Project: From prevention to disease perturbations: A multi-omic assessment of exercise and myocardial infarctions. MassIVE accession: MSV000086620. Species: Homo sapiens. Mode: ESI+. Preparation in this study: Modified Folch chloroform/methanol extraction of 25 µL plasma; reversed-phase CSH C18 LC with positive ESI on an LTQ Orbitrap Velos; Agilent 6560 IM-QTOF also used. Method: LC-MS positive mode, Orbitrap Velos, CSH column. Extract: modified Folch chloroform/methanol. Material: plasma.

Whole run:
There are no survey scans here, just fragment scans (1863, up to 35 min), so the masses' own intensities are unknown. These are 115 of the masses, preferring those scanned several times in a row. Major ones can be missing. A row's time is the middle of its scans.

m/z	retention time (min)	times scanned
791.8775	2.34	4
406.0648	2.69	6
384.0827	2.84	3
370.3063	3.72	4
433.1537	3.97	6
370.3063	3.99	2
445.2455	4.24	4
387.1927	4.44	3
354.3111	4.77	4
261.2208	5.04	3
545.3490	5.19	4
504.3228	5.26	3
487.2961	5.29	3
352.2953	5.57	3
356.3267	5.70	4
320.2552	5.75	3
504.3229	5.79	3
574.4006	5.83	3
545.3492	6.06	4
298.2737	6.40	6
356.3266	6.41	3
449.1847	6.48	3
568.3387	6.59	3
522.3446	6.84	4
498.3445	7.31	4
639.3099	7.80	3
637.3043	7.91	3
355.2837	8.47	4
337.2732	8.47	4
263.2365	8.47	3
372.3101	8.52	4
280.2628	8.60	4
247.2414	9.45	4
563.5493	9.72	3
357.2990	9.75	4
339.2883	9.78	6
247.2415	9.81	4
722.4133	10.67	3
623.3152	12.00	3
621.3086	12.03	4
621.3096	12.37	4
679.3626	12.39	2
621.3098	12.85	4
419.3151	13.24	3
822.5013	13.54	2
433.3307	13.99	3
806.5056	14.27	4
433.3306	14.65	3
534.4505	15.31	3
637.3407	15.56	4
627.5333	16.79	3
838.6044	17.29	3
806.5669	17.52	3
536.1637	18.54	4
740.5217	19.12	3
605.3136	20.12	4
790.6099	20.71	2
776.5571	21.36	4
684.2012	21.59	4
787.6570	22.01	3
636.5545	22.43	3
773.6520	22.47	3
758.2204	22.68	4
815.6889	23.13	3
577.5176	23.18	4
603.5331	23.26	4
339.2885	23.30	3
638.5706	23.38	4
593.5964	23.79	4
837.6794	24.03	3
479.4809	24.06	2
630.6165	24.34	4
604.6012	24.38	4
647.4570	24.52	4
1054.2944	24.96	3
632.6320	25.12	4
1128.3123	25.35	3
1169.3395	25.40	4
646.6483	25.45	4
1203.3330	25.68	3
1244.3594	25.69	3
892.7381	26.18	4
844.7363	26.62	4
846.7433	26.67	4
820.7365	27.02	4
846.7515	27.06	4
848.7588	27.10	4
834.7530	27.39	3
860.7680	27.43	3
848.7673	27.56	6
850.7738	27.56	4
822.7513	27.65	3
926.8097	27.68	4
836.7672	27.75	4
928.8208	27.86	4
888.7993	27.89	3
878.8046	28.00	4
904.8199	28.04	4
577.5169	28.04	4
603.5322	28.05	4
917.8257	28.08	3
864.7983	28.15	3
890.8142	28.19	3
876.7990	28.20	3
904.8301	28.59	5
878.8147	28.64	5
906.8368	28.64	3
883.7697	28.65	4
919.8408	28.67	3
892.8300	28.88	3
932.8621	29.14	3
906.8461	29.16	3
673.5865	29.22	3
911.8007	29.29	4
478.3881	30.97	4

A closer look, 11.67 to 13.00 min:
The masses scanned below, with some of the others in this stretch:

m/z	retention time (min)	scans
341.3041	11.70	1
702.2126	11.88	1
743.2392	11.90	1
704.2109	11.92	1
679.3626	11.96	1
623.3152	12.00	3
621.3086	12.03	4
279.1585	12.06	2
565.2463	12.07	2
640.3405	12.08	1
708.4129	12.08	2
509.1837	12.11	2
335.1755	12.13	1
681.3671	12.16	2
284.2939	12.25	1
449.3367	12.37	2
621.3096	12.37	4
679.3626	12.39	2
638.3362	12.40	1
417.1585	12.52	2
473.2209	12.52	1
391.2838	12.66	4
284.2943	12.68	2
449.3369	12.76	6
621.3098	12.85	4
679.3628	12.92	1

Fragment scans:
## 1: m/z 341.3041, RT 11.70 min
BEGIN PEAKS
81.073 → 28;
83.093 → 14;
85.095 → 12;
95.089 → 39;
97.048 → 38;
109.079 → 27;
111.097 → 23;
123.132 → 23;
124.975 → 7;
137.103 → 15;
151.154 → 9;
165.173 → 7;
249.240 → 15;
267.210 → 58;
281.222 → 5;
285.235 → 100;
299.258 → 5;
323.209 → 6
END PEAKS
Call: Tentative composition C21H41O3+. The call may need more than this one scan. Much of the strong signal is not assigned to this ion.

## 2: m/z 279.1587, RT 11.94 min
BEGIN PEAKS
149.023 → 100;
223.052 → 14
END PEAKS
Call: Ion C16H23O4+, likely [M+H]+ of C16H22O4; structure open. Class: Benzene and substituted derivatives.
Possible structures for C16H22O4 [M+H]+ (probability): Diisobutyl phthalate, CC(C)COC(=O)c1ccccc1C(=O)OCC(C)C: 27%; Dibutyl phthalate, CCCCOC(=O)c1ccccc1C(=O)OCCCC: 7%; Octyl hydrogen phthalate, CCCCCCCCOC(=O)c1ccccc1C(=O)O: 4%; none of these: 62%
Peaks: 149.023 = C8H5O3+

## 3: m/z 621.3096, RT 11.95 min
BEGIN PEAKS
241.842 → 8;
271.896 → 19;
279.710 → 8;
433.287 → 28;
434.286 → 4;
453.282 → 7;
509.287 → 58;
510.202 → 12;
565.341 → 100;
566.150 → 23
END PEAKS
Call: Ion formula C33H51O7P2+; adduct and structure open. A better scan would help confirm this. Much of the strong signal is not assigned to this ion.

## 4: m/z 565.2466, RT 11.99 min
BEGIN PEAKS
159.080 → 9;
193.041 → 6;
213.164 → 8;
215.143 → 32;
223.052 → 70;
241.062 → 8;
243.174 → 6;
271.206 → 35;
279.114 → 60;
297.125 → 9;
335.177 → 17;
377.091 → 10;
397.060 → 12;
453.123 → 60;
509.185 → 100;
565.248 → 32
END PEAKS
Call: Tentative composition C29H43O7P2+.
Peaks: 565.248 = C29H43O7P2+ precursor; 509.185 = C25H35O7P2+; 453.123 = C21H27O7P2+; 397.060 = C17H19O7P2+; 377.091 = C15H23O7P2+; 335.177 = C19H28O3P+; 297.125 = C15H22O4P+; 279.114 = C15H20O3P+; 271.206 = C19H27O+; 243.174 = C17H23O+; 241.062 = C11H14O4P+; 223.052 = C11H12O3P+; 215.143 = C15H19O+; 213.164 = C16H21+; 159.080 = C11H11O+

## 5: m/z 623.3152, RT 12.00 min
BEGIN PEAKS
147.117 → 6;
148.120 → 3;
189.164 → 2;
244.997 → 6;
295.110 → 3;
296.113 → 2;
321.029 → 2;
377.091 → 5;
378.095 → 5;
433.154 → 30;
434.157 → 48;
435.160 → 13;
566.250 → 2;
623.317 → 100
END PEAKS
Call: Tentative composition C33H51O7P2+. What was isolated is the M+2 isotope of that ion.

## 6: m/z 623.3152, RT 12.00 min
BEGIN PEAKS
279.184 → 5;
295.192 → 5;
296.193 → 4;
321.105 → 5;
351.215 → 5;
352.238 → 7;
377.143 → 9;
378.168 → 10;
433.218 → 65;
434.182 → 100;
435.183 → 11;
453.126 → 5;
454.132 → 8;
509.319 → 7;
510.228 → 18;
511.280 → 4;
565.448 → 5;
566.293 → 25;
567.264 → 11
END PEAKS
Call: Tentative composition C33H51O7P2+. What was isolated is the M+2 isotope of that ion.

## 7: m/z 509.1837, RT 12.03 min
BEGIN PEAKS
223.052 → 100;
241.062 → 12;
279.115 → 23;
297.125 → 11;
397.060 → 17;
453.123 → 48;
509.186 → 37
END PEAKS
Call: Likely metal adduct ion.

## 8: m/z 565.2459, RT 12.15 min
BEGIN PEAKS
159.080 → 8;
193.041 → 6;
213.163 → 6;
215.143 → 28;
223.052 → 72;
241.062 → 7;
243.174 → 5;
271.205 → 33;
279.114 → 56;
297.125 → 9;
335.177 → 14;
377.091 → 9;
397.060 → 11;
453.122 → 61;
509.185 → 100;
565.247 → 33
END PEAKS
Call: Tentative composition C29H43O7P2+.
Peaks: 565.247 = C29H43O7P2+ precursor; 509.185 = C25H35O7P2+; 453.122 = C21H27O7P2+; 397.060 = C17H19O7P2+; 377.091 = C15H23O7P2+; 335.177 = C19H28O3P+; 297.125 = C15H22O4P+; 279.114 = C15H20O3P+; 271.205 = C19H27O+; 243.174 = C17H23O+; 241.062 = C11H14O4P+; 223.052 = C11H12O3P+; 215.143 = C15H19O+; 213.163 = C16H21+; 159.080 = C11H11O+

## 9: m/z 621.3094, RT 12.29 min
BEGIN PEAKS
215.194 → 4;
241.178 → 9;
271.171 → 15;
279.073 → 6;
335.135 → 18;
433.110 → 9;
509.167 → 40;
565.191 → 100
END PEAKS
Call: Ion formula C33H51O7P2+; adduct and structure open. A better scan would help confirm this. Much of the strong signal is not assigned to this ion.

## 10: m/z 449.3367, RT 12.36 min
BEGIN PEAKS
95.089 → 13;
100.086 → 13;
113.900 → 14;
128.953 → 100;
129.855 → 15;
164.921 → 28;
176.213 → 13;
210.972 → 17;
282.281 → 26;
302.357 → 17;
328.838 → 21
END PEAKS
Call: Tentative composition C26H45N2O4+. A better scan would help confirm this.

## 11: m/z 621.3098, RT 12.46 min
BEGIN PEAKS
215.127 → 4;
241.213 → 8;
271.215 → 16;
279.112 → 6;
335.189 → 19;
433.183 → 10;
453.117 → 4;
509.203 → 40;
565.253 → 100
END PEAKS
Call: Ion formula C33H51O7P2+; adduct and structure open. A better scan would help confirm this.

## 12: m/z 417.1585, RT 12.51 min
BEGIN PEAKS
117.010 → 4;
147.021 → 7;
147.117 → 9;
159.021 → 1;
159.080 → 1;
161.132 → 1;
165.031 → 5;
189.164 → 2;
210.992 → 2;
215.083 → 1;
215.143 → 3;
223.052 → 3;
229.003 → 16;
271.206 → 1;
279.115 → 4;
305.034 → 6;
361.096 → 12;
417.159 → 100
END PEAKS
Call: Tentatively CC(C)(C)c1ccc(OP2OCC3(COP(O)OC3)CO2)c(C(C)(C)C)c1 (C19H30O6P2, [M+H]+).
Possible structures for C19H30O6P2 [M+H]+ (probability): CC(C)(C)c1ccc(OP2OCC3(COP(O)OC3)CO2)c(C(C)(C)C)c1: 58%; none of these: 42%
Peaks: 417.159 = C19H31O6P2+ precursor; 361.096 = C15H23O6P2+; 305.034 = C11H15O6P2+; 279.115 = C15H20O3P+; 229.003 = C5H11O6P2+; 223.052 = C11H12O3P+; 215.143 = C15H19O+; 215.083 = C10H16O3P+; 210.992 = C5H9O5P2+; 189.164 = C14H21+; 161.132 = C12H17+; 159.080 = C11H11O+; 159.021 = C6H8O3P+; 147.117 = C11H15+; 147.021 = C5H8O3P+

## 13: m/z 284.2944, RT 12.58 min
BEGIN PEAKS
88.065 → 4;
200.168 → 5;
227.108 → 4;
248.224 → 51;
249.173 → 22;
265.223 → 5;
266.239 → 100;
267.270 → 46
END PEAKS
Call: Tentative composition C18H38NO+.

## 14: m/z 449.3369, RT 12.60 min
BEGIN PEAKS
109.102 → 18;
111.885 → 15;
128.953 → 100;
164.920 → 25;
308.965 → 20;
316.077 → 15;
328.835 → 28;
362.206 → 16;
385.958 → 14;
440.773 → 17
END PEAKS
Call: Tentative composition C26H45N2O4+. A better scan would help confirm this.

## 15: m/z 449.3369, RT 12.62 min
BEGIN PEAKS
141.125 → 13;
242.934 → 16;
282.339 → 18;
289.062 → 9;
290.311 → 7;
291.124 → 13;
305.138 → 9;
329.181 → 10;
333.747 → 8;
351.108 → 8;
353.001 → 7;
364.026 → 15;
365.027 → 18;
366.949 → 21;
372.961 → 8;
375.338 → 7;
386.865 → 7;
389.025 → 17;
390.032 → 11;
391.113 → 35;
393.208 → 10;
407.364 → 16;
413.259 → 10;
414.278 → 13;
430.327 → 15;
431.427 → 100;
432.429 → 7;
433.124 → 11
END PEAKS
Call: Tentative composition C26H45N2O4+. A better scan would help confirm this. Much of the strong signal is not assigned to this ion.

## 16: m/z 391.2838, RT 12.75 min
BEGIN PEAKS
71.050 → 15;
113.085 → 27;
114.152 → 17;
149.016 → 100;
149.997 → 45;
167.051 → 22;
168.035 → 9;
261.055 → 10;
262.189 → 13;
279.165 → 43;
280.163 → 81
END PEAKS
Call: Tentative composition C24H39O4+. Much of the strong signal is not assigned to this ion.

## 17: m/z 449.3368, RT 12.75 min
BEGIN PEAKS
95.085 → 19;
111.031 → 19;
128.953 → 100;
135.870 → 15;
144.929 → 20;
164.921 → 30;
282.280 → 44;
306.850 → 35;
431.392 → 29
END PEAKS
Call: Tentative composition C26H45N2O4+. A better scan would help confirm this.

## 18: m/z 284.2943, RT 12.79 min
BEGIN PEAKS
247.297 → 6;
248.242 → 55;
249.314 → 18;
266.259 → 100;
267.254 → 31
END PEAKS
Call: Ion formula C18H38NO+; adduct and structure open.

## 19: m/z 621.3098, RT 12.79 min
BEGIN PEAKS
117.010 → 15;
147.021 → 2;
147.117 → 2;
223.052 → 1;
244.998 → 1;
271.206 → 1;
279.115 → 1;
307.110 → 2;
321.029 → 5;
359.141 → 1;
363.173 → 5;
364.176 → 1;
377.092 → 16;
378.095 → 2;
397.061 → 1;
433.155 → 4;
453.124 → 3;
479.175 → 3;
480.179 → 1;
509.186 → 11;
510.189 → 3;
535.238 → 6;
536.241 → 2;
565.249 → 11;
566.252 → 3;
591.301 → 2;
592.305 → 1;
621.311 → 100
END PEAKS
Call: Ion C33H51O7P2+, likely [M+H]+ of C33H50O7P2; structure open. A better scan would help confirm this.
Possible structures for C33H50O7P2 [M+H]+ (probability): CC(C)(C)c1ccc(OP2OCC3(CO2)COP(=O)(Oc2ccc(C(C)(C)C)cc2C(C)(C)C)OC3)c(C(C)(C)C)c1: 26%; CC(C)(C)c1ccc(OP2(=O)OCC3(CO2)COP(=O)(c2ccc(C(C)(C)C)cc2C(C)(C)C)OC3)c(C(C)(C)C)c1 (in silico): 3%; none of these: 71%
Peaks: 621.311 = C33H51O7P2+ precursor; 591.301 = C32H49O6P2+; 565.249 = C29H43O7P2+; 535.238 = C28H41O6P2+; 509.186 = C25H35O7P2+; 479.175 = C24H33O6P2+; 453.124 = C21H27O7P2+; 433.155 = C19H31O7P2+; 397.061 = C17H19O7P2+; 377.092 = C15H23O7P2+; 363.173 = C20H28O4P+; 359.141 = C20H24O4P+; 321.029 = C11H15O7P2+; 307.110 = C16H20O4P+; 279.115 = C15H20O3P+; 271.206 = C19H27O+; 244.998 = C5H11O7P2+; 223.052 = C11H12O3P+; 147.117 = C11H15+; 147.021 = C5H8O3P+

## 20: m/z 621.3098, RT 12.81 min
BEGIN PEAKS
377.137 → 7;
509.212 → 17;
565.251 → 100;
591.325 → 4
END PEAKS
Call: Tentative composition C33H51O7P2+. A better scan would help confirm this.

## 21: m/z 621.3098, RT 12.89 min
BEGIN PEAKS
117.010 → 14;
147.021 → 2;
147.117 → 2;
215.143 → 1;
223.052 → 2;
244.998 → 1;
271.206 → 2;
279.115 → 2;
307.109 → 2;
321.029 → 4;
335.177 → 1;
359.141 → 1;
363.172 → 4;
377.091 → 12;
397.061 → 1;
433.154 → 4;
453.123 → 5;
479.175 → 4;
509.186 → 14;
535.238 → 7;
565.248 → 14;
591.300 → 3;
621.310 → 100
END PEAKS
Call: Ion C33H51O7P2+, likely [M+H]+ of C33H50O7P2; structure open. A better scan would help confirm this.
Possible structures for C33H50O7P2 [M+H]+ (probability): CC(C)(C)c1ccc(OP2OCC3(CO2)COP(=O)(Oc2ccc(C(C)(C)C)cc2C(C)(C)C)OC3)c(C(C)(C)C)c1: 26%; CC(C)(C)c1ccc(OP2(=O)OCC3(CO2)COP(=O)(c2ccc(C(C)(C)C)cc2C(C)(C)C)OC3)c(C(C)(C)C)c1 (in silico): 3%; none of these: 71%
Peaks: 621.310 = C33H51O7P2+ precursor; 591.300 = C32H49O6P2+; 565.248 = C29H43O7P2+; 535.238 = C28H41O6P2+; 509.186 = C25H35O7P2+; 479.175 = C24H33O6P2+; 453.123 = C21H27O7P2+; 433.154 = C19H31O7P2+; 397.061 = C17H19O7P2+; 377.091 = C15H23O7P2+; 363.172 = C20H28O4P+; 359.141 = C20H24O4P+; 335.177 = C19H28O3P+; 321.029 = C11H15O7P2+; 307.109 = C16H20O4P+; 279.115 = C15H20O3P+; 271.206 = C19H27O+; 244.998 = C5H11O7P2+; 223.052 = C11H12O3P+; 215.143 = C15H19O+; 147.117 = C11H15+; 147.021 = C5H8O3P+

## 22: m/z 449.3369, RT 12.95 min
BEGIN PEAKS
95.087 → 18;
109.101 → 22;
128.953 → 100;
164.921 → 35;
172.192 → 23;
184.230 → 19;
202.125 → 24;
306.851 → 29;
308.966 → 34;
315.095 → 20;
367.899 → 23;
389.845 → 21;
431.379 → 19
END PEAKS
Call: Ion formula C26H45N2O4+; adduct and structure open. A better scan would help confirm this.

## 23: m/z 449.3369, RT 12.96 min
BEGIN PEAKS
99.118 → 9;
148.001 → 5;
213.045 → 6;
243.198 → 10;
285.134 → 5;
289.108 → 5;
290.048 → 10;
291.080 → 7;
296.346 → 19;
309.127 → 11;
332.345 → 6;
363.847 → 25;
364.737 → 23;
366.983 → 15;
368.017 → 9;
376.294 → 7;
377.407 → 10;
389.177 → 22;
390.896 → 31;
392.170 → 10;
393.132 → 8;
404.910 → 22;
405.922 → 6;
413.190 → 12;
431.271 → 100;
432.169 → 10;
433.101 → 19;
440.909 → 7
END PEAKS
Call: Tentative composition C26H45N2O4+. A better scan would help confirm this. Much of the strong signal is not assigned to this ion.

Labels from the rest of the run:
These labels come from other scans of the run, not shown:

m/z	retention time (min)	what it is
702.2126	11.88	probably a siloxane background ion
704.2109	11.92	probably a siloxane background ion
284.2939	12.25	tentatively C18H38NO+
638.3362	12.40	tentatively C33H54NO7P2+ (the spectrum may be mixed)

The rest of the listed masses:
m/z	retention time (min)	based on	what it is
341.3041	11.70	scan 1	tentatively C21H41O3+ (the spectrum may be mixed)
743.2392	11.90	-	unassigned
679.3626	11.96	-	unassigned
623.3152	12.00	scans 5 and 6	perhaps an isotope peak of C33H51O7P2+
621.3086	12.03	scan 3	probably C33H51O7P2+ (the spectrum may be mixed)
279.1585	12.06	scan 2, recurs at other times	probably C16H22O4 [M+H]+ (perhaps background, or a peak's tail)
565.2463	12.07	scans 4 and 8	tentatively C29H43O7P2+
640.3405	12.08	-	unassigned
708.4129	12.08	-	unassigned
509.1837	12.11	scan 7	probably a metal adduct ion
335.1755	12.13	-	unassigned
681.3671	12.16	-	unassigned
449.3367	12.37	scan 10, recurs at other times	tentatively C26H45N2O4+ (perhaps background, or a peak's tail)
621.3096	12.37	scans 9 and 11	probably C33H51O7P2+ (the spectrum may be mixed)
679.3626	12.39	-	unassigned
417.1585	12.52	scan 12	tentatively CC(C)(C)c1ccc(OP2OCC3(COP(O)OC3)CO2)c(C(C)(C)C)c1, C19H30O6P2 [M+H]+, usually a lab contaminant
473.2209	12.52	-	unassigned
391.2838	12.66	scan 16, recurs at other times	tentatively C24H39O4+ (the spectrum may be mixed) (perhaps background, or a peak's tail)
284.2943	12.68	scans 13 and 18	tentatively C18H38NO+
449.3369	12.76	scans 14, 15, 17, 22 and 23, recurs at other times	tentatively C26H45N2O4+ (perhaps background, or a peak's tail)
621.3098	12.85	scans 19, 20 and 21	probably C33H50O7P2 [M+H]+
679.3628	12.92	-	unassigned